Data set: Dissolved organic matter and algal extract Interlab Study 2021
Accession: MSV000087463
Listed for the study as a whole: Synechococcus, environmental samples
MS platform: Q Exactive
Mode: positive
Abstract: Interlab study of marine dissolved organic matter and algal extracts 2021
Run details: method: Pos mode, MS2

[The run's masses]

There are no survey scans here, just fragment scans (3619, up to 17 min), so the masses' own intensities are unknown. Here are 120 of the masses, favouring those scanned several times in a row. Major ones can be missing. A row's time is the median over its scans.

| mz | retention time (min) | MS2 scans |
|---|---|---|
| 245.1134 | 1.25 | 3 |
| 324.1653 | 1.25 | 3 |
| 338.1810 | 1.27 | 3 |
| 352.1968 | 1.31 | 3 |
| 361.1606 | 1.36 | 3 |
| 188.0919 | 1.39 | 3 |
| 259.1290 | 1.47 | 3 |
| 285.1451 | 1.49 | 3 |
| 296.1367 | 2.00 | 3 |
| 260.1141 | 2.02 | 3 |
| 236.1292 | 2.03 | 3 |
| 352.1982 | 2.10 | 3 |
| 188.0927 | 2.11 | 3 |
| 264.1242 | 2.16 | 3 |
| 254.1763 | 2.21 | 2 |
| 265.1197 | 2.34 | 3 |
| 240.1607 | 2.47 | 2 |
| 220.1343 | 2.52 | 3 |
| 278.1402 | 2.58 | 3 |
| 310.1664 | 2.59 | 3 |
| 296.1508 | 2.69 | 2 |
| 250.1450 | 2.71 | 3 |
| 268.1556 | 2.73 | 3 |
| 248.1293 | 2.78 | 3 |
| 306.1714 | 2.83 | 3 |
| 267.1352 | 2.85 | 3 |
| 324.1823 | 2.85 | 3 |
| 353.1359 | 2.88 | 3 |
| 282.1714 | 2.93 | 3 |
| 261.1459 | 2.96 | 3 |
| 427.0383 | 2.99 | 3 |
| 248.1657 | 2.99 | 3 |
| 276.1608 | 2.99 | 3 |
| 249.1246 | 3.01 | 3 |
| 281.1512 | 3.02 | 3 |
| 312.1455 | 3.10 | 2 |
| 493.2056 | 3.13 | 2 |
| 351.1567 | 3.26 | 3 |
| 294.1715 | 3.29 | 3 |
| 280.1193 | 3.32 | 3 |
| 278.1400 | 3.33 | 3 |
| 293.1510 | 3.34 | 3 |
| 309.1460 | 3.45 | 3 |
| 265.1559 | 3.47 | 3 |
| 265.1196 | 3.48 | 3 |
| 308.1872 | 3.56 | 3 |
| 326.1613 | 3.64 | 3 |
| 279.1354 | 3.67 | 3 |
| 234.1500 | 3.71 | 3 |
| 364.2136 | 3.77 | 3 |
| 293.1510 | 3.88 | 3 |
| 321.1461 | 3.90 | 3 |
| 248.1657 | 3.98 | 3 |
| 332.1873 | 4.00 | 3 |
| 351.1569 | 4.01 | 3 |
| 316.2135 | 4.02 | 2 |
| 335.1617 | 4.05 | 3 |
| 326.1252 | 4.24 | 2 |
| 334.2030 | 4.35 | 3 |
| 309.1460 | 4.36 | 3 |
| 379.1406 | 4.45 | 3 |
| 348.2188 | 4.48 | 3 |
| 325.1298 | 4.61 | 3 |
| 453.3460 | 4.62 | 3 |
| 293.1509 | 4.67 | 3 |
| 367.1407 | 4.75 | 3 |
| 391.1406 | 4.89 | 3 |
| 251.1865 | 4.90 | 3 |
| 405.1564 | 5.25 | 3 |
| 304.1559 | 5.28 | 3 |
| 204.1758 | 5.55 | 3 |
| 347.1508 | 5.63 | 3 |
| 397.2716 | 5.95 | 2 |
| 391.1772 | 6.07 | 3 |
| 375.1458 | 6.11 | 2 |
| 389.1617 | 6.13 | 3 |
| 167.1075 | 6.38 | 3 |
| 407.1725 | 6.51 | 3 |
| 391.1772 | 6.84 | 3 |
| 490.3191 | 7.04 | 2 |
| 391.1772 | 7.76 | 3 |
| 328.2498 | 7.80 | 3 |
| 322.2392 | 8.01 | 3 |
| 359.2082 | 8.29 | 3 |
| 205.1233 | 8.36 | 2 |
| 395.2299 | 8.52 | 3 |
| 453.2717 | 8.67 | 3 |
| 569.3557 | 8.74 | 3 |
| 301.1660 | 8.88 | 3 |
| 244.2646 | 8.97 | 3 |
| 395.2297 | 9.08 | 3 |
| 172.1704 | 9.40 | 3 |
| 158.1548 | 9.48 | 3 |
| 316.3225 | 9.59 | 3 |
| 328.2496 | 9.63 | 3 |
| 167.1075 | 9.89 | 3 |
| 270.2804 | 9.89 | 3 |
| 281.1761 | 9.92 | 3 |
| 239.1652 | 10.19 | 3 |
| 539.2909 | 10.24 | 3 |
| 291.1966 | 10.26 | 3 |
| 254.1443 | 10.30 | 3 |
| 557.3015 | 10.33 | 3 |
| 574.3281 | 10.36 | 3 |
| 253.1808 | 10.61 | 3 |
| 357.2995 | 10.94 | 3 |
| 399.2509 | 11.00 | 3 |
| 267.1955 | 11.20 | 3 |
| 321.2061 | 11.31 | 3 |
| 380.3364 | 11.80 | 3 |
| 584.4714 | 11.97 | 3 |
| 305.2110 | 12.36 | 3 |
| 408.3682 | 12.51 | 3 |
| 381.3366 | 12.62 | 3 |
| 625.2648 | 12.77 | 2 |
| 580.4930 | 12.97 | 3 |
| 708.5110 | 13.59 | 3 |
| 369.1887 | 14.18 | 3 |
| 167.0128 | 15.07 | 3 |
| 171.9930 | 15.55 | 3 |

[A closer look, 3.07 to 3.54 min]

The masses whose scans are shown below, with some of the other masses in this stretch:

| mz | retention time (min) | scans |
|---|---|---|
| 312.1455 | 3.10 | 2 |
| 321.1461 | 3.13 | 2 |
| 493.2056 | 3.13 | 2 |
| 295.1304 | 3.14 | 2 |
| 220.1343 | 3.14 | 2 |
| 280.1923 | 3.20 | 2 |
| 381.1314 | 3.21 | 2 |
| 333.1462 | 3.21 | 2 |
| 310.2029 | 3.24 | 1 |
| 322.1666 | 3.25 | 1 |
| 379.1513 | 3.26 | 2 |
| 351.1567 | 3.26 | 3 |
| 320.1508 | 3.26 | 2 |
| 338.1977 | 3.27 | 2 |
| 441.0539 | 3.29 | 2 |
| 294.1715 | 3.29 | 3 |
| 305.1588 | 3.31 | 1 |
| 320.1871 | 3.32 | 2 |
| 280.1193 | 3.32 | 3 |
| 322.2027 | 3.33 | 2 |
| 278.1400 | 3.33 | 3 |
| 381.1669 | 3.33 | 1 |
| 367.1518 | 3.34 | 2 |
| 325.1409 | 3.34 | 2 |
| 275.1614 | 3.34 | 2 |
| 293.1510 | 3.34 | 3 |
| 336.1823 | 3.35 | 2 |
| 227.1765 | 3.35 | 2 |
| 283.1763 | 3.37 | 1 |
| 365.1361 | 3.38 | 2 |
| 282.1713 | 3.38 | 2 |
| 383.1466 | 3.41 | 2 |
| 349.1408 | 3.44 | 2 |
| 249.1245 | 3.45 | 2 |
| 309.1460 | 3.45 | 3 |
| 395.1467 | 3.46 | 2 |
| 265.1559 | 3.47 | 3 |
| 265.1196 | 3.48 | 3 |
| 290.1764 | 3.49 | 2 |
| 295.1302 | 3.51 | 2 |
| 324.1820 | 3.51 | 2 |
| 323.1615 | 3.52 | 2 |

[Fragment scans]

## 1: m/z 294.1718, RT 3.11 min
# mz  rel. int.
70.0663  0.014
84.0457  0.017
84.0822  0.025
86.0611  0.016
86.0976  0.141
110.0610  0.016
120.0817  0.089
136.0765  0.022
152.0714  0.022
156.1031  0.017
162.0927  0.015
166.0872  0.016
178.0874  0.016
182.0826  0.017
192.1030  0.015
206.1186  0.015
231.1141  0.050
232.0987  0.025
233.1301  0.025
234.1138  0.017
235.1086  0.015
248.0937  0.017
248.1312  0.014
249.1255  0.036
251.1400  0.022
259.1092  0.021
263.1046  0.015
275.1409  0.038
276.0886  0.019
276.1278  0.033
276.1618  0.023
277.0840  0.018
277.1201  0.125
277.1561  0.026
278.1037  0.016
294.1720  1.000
Ion formula probably C16H24NO4+. A better scan would help confirm this.
Fragment ions: 70.0663 C4H8N+; 84.0457 C4H6NO+; 84.0822 C5H10N+; 86.0611 C4H8NO+; 86.0976 C5H12N+; 110.0610 C6H8NO+ (C10H16O3 lost); 120.0817 C8H10N+ (C8H14O4 lost); 136.0765 C8H10NO+ (C8H14O3 lost); 152.0714 C8H10NO2+ (C8H14O2 lost); 156.1031 C8H14NO2+ (C8H10O2 lost); 162.0927 C10H12NO+ (C6H12O3 lost); 166.0872 C9H12NO2+ (C7H12O2 lost); 178.0874 C10H12NO2+ (C6H12O2 lost); 182.0826 C9H12NO3+ (C7H12O lost); 192.1030 C11H14NO2+ (C5H10O2 lost); 206.1186 C12H16NO2+ (C4H8O2 lost); 232.0987 C13H14NO3+; 234.1138 C13H16NO3+ (C3H8O lost); 276.1618 C16H22NO3+ (H2O lost); 294.1720 C16H24NO4+ (precursor)

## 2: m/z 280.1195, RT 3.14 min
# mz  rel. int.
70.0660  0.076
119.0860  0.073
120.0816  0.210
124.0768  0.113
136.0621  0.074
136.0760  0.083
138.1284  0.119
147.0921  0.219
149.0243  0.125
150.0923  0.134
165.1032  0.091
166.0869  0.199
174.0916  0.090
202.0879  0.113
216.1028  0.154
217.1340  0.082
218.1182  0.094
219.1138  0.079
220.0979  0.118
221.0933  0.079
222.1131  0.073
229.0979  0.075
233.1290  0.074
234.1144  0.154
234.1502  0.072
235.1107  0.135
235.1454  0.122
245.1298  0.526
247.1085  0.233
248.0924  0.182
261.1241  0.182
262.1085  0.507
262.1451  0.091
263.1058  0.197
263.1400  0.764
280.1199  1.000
C14H18NO5+; most likely C14H17NO5 as [M+H]+. No structure assigned.

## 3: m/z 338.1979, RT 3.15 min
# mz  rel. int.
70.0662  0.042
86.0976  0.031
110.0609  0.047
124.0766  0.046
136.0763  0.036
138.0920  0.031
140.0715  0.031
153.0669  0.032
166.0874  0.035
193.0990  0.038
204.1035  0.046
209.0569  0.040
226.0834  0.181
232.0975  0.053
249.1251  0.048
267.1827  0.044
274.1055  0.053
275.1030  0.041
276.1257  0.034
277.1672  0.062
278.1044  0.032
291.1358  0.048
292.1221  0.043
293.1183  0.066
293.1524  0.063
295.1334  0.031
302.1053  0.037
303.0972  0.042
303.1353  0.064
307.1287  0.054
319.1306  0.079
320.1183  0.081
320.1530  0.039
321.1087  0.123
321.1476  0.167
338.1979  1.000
Low-mass fragments fit 140.0715 C7H10NO2+, 124.0766 C7H10NO+, 110.0609 C6H8NO+, 86.0976 C5H12N+, 70.0662 C4H8N+. Possible markers: 86.0976 (leucine or isoleucine immonium), 70.0662 (proline immonium).

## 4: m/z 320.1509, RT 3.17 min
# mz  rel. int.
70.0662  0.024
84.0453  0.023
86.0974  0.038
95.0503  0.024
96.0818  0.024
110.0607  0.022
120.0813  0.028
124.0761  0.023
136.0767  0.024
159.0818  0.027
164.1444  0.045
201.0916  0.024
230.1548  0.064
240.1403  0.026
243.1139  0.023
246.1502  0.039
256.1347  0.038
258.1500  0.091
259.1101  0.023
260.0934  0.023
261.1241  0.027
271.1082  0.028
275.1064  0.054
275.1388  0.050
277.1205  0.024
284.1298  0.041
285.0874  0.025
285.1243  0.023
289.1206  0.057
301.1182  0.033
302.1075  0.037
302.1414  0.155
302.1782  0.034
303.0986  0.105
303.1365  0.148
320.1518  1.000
C17H22NO5+; most likely C17H21NO5 as [M+H]+. No structure assigned.
Fragment ions: 70.0662 C4H8N+; 84.0453 C4H6NO+; 86.0974 C5H12N+; 95.0503 C6H7O+; 96.0818 C6H10N+; 110.0607 C6H8NO+; 120.0813 C8H10N+; 124.0761 C7H10NO+ (C10H12O4 lost); 136.0767 C8H10NO+ (C9H12O4 lost); 159.0818 C11H11O+ (C6H11NO4 lost); 164.1444 C11H18N+ (C6H4O5 lost); 201.0916 C13H13O2+ (C4H9NO3 lost); 230.1548 C15H20NO+ (C2H2O4 lost); 240.1403 C16H18NO+ (CH4O4 lost); 246.1502 C15H20NO2+ (C2H2O3 lost); 256.1347 C16H18NO2+ (CH2O2 + H2O lost); 258.1500 C16H20NO2+ (CH2O3 lost); 260.0934 C14H14NO4+ (C3H8O lost); 284.1298 C17H18NO3+ (2 H2O lost); 302.1414 C17H20NO4+ (H2O lost); 320.1518 C17H22NO5+ (precursor)

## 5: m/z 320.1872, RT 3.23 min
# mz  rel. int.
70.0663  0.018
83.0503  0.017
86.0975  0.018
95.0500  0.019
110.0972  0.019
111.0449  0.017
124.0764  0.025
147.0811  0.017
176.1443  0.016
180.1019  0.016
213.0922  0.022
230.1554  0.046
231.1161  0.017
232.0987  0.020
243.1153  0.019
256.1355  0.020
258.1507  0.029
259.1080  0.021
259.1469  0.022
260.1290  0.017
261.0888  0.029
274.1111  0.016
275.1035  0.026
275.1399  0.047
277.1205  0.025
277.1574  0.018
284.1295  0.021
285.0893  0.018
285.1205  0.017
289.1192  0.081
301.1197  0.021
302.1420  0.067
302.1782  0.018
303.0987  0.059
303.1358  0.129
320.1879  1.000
Ion formula probably C18H26NO4+. A better scan would help confirm this.

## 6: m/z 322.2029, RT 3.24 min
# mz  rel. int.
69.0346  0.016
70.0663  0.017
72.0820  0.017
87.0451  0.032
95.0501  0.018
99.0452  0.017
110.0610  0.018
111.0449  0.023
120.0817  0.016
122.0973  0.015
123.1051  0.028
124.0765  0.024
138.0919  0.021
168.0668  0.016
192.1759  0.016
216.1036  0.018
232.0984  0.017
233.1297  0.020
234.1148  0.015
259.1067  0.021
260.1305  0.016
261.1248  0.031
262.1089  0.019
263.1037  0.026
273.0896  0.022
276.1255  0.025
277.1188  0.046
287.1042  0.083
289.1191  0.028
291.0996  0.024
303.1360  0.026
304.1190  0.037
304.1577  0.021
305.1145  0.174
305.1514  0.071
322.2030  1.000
Ion formula probably C18H28NO4+.

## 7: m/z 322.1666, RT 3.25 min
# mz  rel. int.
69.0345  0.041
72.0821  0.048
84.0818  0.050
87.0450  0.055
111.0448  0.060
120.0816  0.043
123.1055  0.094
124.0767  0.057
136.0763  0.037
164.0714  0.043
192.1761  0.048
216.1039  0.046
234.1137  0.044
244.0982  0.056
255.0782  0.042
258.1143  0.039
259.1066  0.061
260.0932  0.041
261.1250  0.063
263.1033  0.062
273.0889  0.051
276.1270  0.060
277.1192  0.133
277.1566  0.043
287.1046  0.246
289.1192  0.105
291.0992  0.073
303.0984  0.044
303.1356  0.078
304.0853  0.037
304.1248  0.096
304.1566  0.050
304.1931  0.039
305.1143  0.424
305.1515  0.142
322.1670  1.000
Ion formula probably C17H24NO5+. The call may need more than this one scan.

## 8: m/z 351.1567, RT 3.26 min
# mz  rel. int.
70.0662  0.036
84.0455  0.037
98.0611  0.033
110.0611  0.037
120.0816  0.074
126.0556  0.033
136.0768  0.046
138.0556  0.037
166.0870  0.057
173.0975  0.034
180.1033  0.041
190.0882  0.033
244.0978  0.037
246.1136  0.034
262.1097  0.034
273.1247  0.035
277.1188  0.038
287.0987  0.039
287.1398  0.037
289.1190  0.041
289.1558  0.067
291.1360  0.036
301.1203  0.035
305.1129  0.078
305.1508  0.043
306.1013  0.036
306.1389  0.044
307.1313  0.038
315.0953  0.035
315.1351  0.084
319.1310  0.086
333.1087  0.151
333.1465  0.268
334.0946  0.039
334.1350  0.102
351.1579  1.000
Ion formula probably C17H23N2O6+.
Fragment ions: 70.0662 C4H8N+; 84.0455 C4H6NO+; 98.0611 C5H8NO+; 110.0611 C6H8NO+; 120.0816 C8H10N+; 126.0556 C6H8NO2+; 136.0768 C8H10NO+; 138.0556 C7H8NO2+; 166.0870 C9H12NO2+ (C8H11NO4 lost); 173.0975 C12H13O+ (C5H10N2O5 lost); 180.1033 C10H14NO2+ (C7H9NO4 lost); 190.0882 C11H12NO2+ (C6H11NO4 lost); 244.0978 C14H14NO3+ (C3H9NO3 lost); 246.1136 C14H16NO3+ (C3H7NO3 lost); 262.1097 C14H16NO4+ (C3H7NO2 lost); 273.1247 C15H17N2O3+ (C2H6O3 lost); 277.1188 C14H17N2O4+ (C3H6O2 lost); 287.1398 C16H19N2O3+ (CH2O2 + H2O lost); 289.1190 C15H17N2O4+ (C2H6O2 lost); 289.1558 C16H21N2O3+ (CH2O3 lost); 291.1360 C15H19N2O4+ (C2H4O2 lost); 301.1203 C16H17N2O4+; 305.1508 C16H21N2O4+ (CH2O2 lost); 307.1313 C15H19N2O5+ (C2H4O lost); 315.1351 C17H19N2O4+ (2 H2O lost); 319.1310 C16H19N2O5+ (CH4O lost); 333.1465 C17H21N2O5+ (H2O lost); 351.1579 C17H23N2O6+ (precursor)

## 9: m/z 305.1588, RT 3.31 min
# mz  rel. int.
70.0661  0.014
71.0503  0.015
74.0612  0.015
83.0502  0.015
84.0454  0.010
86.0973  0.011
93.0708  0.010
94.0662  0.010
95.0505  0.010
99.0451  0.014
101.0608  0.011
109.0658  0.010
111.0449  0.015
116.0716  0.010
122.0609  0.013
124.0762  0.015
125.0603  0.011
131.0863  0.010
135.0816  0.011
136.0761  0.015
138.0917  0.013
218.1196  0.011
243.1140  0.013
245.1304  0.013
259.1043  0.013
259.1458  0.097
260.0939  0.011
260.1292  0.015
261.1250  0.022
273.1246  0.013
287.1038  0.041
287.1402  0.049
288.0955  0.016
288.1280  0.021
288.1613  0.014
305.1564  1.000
Low-mass fragments fit 131.0863 C10H11+, 122.0609 C7H8NO+, 116.0716 C5H10NO2+, 111.0449 C6H7O2+, 109.0658 C7H9O+, 101.0608 C5H9O2+, 99.0451 C5H7O2+, 95.0505 C6H7O+, 94.0662 C6H8N+, 93.0708 C7H9+, 86.0973 C5H12N+, 84.0454 C4H6NO+, 83.0502 C5H7O+, 74.0612 C3H8NO+, 71.0503 C4H7O+, 70.0661 C4H8N+.

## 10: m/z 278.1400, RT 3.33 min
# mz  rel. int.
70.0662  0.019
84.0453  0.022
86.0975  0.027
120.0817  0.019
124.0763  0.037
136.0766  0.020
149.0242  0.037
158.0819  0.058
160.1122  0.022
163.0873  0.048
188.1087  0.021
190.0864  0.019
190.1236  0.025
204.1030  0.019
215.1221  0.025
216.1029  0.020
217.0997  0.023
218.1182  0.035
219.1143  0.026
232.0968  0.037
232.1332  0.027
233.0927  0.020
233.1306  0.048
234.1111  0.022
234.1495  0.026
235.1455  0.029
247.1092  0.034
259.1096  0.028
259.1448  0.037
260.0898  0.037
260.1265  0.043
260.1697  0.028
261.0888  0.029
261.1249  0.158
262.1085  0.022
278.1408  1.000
Ion formula probably C15H20NO4+.

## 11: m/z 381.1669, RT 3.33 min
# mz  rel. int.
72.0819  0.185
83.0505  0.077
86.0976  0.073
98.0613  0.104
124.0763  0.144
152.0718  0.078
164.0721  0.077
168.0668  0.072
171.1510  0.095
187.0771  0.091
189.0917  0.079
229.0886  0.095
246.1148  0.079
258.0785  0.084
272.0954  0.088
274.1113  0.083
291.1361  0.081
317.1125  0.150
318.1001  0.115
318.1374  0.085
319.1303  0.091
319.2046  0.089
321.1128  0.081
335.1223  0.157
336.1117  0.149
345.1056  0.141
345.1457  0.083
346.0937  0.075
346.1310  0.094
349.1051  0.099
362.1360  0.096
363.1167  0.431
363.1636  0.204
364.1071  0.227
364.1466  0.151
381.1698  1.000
Neutral losses: H2O + NH3 to 346.1310, 2 H2O to 345.1457. Low-mass fragments fit 171.1510 C9H19N2O+, 168.0668 C8H10NO3+, 152.0718 C8H10NO2+, 98.0613 C5H8NO+, 86.0976 C5H12N+, 72.0819 C4H10N+. Possible markers: 86.0976 (leucine or isoleucine immonium).

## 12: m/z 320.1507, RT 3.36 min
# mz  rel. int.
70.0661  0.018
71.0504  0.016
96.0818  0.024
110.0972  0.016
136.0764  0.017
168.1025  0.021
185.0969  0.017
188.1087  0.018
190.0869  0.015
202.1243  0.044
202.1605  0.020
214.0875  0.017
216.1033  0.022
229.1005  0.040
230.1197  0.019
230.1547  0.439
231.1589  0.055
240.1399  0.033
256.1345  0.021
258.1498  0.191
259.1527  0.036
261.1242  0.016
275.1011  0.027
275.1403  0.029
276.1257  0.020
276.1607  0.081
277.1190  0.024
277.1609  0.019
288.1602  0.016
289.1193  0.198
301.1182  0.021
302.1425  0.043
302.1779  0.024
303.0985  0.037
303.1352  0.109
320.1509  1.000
C17H22NO5+; most likely C17H21NO5 as [M+H]+. No structure assigned. A better scan would help confirm this.
Fragment ions: 70.0661 C4H8N+; 96.0818 C6H10N+; 168.1025 C9H14NO2+ (C8H8O3 lost); 188.1087 C12H14NO+ (C5H8O4 lost); 202.1243 C13H16NO+ (C4H6O4 lost); 202.1605 C14H20N+ (C3H2O5 lost); 216.1033 C13H14NO2+ (C4H8O3 lost); 230.1197 C14H16NO2+ (C3H6O3 lost); 230.1547 C15H20NO+ (C2H2O4 lost); 240.1399 C16H18NO+ (CH4O4 lost); 256.1345 C16H18NO2+ (CH2O2 + H2O lost); 258.1498 C16H20NO2+ (CH2O3 lost); 276.1257 C15H18NO4+ (C2H4O lost); 276.1607 C16H22NO3+ (CO2 lost); 320.1509 C17H22NO5+ (precursor)

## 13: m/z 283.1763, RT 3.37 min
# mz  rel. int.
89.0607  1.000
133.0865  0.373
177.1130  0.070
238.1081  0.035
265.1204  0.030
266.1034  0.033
Level 2: Hexaethylene glycol | C12H26O7 | [M+H]+ | OCCOCCOCCOCCOCCOCCO.
Fragment ions: 89.0607 C4H9O2+ (C8H18O5 lost); 177.1130 C8H17O4+ (C4H10O3 lost)

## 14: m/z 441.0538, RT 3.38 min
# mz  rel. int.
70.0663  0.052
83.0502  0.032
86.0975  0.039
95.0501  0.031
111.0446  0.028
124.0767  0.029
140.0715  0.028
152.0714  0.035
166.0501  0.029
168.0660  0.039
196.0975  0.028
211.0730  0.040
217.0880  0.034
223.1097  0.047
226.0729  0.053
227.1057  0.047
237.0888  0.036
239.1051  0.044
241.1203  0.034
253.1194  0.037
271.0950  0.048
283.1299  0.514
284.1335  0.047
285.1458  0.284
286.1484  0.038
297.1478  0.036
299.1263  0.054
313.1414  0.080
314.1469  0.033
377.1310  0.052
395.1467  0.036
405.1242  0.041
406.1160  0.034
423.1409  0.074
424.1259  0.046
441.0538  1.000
Low-mass fragments fit 140.0715 C7H10NO2+, 124.0767 C7H10NO+, 95.0501 C6H7O+, 86.0975 C5H12N+, 83.0502 C5H7O+, 70.0663 C4H8N+.

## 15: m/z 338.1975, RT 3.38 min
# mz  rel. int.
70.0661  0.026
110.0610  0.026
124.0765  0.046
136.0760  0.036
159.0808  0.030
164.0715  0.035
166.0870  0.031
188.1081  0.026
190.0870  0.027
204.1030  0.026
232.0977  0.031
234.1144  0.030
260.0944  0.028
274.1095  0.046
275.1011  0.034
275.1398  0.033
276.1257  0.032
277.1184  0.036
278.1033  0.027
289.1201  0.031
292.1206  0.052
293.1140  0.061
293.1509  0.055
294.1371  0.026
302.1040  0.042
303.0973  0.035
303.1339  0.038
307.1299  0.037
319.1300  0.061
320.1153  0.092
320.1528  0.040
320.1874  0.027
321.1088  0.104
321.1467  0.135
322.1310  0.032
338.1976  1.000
Ion formula probably C18H28NO5+. Another ion of the same compound would help confirm this.

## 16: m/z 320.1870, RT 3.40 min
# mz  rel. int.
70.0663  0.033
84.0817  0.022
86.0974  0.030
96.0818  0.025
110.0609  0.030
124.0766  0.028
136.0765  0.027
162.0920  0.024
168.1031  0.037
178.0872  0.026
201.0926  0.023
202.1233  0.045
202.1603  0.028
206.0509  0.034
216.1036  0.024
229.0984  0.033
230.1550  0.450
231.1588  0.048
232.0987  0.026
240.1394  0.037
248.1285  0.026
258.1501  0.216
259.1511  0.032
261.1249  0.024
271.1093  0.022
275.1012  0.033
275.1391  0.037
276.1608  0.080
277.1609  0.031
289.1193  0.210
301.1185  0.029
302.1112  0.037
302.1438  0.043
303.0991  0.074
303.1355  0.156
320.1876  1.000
Ion formula probably C18H26NO4+.
Fragment ions: 70.0663 C4H8N+; 84.0817 C5H10N+; 86.0974 C5H12N+; 96.0818 C6H10N+; 110.0609 C6H8NO+; 124.0766 C7H10NO+ (C11H16O3 lost); 136.0765 C8H10NO+ (C10H16O3 lost); 162.0920 C10H12NO+ (C8H14O3 lost); 168.1031 C9H14NO2+ (C9H12O2 lost); 178.0872 C10H12NO2+ (C8H14O2 lost); 201.0926 C13H13O2+ (C5H13NO2 lost); 202.1233 C13H16NO+ (C5H10O3 lost); 202.1603 C14H20N+ (C4H6O4 lost); 216.1036 C13H14NO2+ (C5H12O2 lost); 230.1550 C15H20NO+ (C3H6O3 lost); 232.0987 C13H14NO3+ (C5H12O lost); 240.1394 C16H18NO+; 248.1285 C14H18NO3+ (C4H8O lost); 258.1501 C16H20NO2+ (C2H6O2 lost); 276.1608 C16H22NO3+ (C2H4O lost); 320.1876 C18H26NO4+ (precursor)

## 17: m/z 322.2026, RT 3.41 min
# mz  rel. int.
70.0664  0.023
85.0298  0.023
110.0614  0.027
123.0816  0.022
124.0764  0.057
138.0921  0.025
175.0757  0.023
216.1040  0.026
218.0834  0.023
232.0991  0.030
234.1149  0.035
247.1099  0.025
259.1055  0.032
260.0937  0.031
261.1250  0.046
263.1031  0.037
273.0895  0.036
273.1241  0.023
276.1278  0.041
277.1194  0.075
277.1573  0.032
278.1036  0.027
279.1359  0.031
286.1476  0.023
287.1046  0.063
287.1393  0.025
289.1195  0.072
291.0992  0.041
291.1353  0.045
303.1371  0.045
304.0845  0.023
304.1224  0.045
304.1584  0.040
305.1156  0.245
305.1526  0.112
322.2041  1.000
Ion formula probably C18H28NO4+.

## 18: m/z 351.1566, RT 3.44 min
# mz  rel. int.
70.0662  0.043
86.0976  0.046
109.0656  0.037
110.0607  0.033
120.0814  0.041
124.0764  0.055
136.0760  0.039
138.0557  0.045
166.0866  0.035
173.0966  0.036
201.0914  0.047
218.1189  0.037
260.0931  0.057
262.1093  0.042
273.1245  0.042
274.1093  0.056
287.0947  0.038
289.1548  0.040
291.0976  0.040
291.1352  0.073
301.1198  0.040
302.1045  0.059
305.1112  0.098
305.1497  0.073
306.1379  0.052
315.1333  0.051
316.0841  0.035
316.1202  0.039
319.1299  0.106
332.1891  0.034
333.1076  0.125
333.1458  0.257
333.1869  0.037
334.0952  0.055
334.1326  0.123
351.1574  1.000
Composition C17H23N2O6+; not identified further.
Possible structures for C17H22N2O6 [M+H]+ (probability): 16% NC1C2C(CC(=O)O)OCC=C3CN4CCC1(C(=O)C(=O)O)C4CC32; 3% COCCNC(=O)c1c(-c2ccc(OC)c(OC)c2)noc1C(C)O; 81% none of these
Fragment ions: 70.0662 C4H8N+; 86.0976 C5H12N+; 109.0656 C7H9O+; 110.0607 C6H8NO+; 120.0814 C8H10N+; 124.0764 C7H10NO+; 136.0760 C8H10NO+; 138.0557 C7H8NO2+; 166.0866 C9H12NO2+ (C8H11NO4 lost); 173.0966 C12H13O+ (C5H10N2O5 lost); 201.0914 C13H13O2+ (C4H10N2O4 lost); 218.1189 C13H16NO2+ (C4H7NO4 lost); 260.0931 C14H14NO4+ (C3H9NO2 lost); 262.1093 C14H16NO4+ (C3H7NO2 lost); 273.1245 C15H17N2O3+ (C2H6O3 lost); 274.1093 C15H16NO4+ (C2H7NO2 lost); 287.0947 C16H15O5+; 291.1352 C15H19N2O4+ (C2H4O2 lost); 301.1198 C16H17N2O4+; 302.1045 C16H16NO5+; 316.1202 C17H18NO5+ (H2O + NH3 lost); 319.1299 C16H19N2O5+ (CH4O lost); 333.1458 C17H21N2O5+ (H2O lost); 351.1574 C17H23N2O6+ (precursor)

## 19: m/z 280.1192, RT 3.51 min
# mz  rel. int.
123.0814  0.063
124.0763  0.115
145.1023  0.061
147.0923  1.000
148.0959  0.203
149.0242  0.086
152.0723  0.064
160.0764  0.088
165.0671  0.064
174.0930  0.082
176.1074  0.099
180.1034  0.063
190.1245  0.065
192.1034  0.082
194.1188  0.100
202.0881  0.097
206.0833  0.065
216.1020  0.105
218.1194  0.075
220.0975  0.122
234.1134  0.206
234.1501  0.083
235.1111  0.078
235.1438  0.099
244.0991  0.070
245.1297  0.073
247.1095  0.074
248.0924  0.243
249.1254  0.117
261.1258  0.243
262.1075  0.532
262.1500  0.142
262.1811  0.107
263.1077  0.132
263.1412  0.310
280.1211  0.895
C14H18NO5+; most likely C14H17NO5 as [M+H]+. No structure assigned.

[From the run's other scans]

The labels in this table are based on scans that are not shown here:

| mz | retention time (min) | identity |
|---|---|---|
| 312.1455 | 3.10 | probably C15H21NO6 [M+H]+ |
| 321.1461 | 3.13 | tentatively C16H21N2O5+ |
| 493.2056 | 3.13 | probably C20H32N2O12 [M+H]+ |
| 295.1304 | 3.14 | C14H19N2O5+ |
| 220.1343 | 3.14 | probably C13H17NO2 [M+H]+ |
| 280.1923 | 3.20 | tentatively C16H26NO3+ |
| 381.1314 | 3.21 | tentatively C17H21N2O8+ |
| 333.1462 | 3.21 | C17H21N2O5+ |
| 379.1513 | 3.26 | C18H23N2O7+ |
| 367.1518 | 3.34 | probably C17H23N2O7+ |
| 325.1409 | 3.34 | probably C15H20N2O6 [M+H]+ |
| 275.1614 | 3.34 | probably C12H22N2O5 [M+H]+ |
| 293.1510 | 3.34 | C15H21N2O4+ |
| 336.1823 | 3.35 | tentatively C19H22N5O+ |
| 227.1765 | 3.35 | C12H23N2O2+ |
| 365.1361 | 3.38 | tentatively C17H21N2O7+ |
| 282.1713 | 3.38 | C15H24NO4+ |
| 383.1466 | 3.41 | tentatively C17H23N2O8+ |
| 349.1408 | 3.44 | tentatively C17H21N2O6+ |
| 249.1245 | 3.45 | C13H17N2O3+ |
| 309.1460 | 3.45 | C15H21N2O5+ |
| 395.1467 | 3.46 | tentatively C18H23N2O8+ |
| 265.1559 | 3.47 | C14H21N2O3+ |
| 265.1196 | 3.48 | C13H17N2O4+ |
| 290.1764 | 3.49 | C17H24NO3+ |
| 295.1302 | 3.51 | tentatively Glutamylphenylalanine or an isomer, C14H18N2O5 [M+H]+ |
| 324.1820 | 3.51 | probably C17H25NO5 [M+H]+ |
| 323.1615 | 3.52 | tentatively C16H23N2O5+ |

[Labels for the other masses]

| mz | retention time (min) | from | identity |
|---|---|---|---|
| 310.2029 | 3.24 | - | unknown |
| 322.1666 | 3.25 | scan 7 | tentatively C17H24NO5+ |
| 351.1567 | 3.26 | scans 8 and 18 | tentatively C17H23N2O6+ |
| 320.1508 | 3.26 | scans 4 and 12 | probably C17H21NO5 [M+H]+ |
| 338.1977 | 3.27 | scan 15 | tentatively C18H28NO5+ |
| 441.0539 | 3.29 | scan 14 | unknown |
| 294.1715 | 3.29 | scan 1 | tentatively C16H24NO4+ |
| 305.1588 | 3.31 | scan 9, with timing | probably [M+Na]+ of the molecule that gives 283.1763 (putatively Hexaethylene glycol), usually a lab contaminant |
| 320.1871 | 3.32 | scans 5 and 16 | tentatively C18H26NO4+ |
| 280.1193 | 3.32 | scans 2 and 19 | probably C14H17NO5 [M+H]+ |
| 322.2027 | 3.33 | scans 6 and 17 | tentatively C18H28NO4+ |
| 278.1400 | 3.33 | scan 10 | tentatively C15H20NO4+ |
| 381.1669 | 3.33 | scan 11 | unknown |
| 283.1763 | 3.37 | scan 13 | putatively Hexaethylene glycol, C12H26O7 [M+H]+, usually a lab contaminant |

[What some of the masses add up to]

- At 3.37 min, 2 masses probably come from one molecule, putatively Hexaethylene glycol (C12H26O7), usually a lab contaminant: 283.1763 [M+H]+ and 305.1588 [M+Na]+.